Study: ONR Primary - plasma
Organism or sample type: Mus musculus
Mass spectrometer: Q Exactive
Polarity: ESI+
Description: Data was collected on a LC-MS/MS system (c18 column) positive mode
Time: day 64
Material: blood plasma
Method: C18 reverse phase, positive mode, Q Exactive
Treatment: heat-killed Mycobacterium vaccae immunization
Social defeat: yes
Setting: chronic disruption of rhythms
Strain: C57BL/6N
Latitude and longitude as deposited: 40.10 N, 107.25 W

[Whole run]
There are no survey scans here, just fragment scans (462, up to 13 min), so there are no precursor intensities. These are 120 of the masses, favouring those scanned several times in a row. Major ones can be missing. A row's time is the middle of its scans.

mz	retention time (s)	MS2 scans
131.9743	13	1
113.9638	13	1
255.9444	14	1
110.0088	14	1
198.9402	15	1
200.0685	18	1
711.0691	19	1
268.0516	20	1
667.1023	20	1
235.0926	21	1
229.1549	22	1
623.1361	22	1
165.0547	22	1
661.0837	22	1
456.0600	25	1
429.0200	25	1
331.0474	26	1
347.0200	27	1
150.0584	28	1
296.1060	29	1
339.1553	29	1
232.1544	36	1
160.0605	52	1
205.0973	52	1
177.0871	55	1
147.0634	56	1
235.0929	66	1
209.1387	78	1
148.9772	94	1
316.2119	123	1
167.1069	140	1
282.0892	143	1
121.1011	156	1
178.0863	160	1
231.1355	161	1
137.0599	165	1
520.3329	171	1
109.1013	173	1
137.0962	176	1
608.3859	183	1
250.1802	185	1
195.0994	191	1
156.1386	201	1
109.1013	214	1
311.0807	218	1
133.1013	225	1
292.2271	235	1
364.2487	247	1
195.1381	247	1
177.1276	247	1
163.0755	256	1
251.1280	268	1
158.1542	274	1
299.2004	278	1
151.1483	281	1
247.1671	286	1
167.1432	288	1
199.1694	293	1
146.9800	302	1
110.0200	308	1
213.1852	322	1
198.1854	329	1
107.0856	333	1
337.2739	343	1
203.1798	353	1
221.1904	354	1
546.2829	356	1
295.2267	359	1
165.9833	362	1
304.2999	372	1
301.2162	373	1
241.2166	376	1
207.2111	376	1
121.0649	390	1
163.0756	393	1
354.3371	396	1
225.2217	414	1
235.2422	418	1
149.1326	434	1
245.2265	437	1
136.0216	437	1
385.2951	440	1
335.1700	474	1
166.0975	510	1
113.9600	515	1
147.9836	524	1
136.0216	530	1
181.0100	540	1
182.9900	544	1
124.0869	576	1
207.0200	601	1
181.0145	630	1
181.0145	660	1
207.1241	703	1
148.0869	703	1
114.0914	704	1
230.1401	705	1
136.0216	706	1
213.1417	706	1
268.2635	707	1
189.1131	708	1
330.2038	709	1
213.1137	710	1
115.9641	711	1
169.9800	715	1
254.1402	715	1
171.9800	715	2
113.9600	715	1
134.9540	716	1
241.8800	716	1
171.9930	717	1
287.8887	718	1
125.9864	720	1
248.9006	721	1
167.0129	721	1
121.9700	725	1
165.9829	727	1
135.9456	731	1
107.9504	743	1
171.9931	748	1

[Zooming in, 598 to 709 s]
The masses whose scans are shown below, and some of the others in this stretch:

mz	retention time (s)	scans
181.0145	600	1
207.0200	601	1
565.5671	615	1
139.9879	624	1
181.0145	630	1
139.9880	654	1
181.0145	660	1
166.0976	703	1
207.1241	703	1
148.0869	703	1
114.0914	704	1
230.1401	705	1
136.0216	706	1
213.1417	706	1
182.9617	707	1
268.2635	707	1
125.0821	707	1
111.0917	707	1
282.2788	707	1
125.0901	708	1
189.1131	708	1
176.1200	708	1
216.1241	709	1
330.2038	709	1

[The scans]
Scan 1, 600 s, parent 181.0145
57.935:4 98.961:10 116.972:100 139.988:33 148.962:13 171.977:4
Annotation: Likely inorganic or metal-containing ion. (p = 0.80)

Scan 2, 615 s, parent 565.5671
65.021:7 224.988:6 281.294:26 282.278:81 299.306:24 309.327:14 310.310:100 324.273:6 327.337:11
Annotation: Likely N-[2-(hexadecanoylamino)ethyl]octadecanamide, CCCCCCCCCCCCCCCCCC(=O)NCCNC(=O)CCCCCCCCCCCCCCC or a close isomer (C36H72N2O2, [M+H]+). (p = 0.73).
Peaks:
281.294 C18H37N2+
299.306 C18H39N2O+
309.327 C20H41N2+
310.310 C20H40NO+
327.337 C20H43N2O+

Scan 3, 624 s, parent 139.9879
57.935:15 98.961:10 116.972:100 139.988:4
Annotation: Likely inorganic or metal-containing ion. (p = 0.80)

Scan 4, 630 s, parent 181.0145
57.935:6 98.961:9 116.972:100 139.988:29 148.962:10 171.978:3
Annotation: Likely inorganic or metal-containing ion. (p = 0.80)

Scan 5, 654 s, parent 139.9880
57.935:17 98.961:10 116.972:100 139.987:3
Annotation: Likely inorganic or metal-containing ion. (p = 0.80)

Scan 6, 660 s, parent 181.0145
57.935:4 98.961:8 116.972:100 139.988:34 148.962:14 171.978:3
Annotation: Likely inorganic or metal-containing ion. (p = 0.80)

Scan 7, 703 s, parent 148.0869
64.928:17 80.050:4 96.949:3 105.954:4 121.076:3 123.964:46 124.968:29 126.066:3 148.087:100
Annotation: The ion is C8H10N3+. A better scan would help confirm this.

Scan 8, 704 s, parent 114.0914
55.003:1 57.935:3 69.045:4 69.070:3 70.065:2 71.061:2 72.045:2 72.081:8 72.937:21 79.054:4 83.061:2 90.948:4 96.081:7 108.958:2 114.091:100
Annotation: C6H12NO+; most likely C6H11NO as [M+H]+. No structure assigned.

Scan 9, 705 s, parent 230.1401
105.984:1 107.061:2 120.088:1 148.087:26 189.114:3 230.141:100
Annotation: C12H16N5+; most likely C12H15N5 as [M+H]+. No structure assigned. (p = 0.89).
Peaks:
107.061 C6H7N2+
148.087 C8H10N3+
189.114 C10H13N4+
230.141 C12H16N5+ (precursor)

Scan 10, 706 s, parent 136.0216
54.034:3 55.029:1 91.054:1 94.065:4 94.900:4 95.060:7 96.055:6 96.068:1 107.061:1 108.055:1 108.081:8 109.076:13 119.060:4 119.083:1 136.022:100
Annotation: Tentative composition C7H6NS+. The call may need more than this one scan.

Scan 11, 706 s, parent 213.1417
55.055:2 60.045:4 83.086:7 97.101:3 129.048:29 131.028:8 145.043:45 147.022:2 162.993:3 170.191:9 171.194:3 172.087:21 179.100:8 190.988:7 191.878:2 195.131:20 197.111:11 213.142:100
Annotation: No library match. No formula scored well. Losses from the precursor: H2O to 195.131. By mass alone: 97.101 C7H13+, 83.086 C6H11+.

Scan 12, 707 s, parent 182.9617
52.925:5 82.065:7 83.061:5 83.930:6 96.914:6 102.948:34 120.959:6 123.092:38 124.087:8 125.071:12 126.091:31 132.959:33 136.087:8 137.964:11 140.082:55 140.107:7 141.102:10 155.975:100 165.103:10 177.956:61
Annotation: Likely inorganic or metal-containing ion. (p = 0.80)

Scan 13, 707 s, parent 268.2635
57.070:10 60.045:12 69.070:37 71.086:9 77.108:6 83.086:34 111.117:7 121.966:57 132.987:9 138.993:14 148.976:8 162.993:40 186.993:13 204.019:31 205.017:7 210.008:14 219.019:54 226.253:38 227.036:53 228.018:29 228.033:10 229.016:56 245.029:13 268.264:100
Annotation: The ion is C17H34NO+. A better scan would help confirm this.

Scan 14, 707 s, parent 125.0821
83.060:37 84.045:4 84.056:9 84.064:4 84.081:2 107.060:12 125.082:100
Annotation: C5H9N4+; most likely C5H8N4 as [M+H]+. No structure assigned. (p = 0.94).
Ranked candidates for C5H8N4 [M+H]+:
4,6-dimethyl-1,3,5-triazin-2-amine, Cc1nc(C)nc(N)n1 0.11
other 0.89
Peaks:
83.060 C4H7N2+
84.056 C3H6N3+
125.082 C5H9N4+ (precursor)

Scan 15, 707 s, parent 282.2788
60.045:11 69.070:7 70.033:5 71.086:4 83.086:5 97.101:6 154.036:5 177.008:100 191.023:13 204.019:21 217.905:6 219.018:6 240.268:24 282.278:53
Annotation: The ion is C18H36NO+. A better scan would help confirm this.

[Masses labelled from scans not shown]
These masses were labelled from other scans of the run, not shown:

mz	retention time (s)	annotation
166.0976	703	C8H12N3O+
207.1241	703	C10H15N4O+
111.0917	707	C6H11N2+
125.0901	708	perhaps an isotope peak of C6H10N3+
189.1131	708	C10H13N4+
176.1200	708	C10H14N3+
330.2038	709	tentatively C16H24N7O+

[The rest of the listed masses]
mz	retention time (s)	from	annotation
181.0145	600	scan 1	probably an inorganic or metal-containing ion
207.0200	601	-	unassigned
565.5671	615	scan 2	likely N-[2-(hexadecanoylamino)ethyl]octadecanamide or an isomer, C36H72N2O2 [M+H]+, usually a lab contaminant
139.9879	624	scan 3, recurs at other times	probably an inorganic or metal-containing ion (perhaps background, or a peak's tail)
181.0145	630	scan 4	probably an inorganic or metal-containing ion
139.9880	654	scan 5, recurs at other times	probably an inorganic or metal-containing ion (perhaps background, or a peak's tail)
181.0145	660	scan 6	probably an inorganic or metal-containing ion
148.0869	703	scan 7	probably C8H10N3+
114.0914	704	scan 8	probably C6H11NO [M+H]+
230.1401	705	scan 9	probably C12H15N5 [M+H]+
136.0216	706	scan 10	tentatively C7H6NS+
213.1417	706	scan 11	unassigned
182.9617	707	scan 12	probably an inorganic or metal-containing ion
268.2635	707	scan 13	probably C17H34NO+
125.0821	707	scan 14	probably C5H8N4 [M+H]+
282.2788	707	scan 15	probably C18H36NO+
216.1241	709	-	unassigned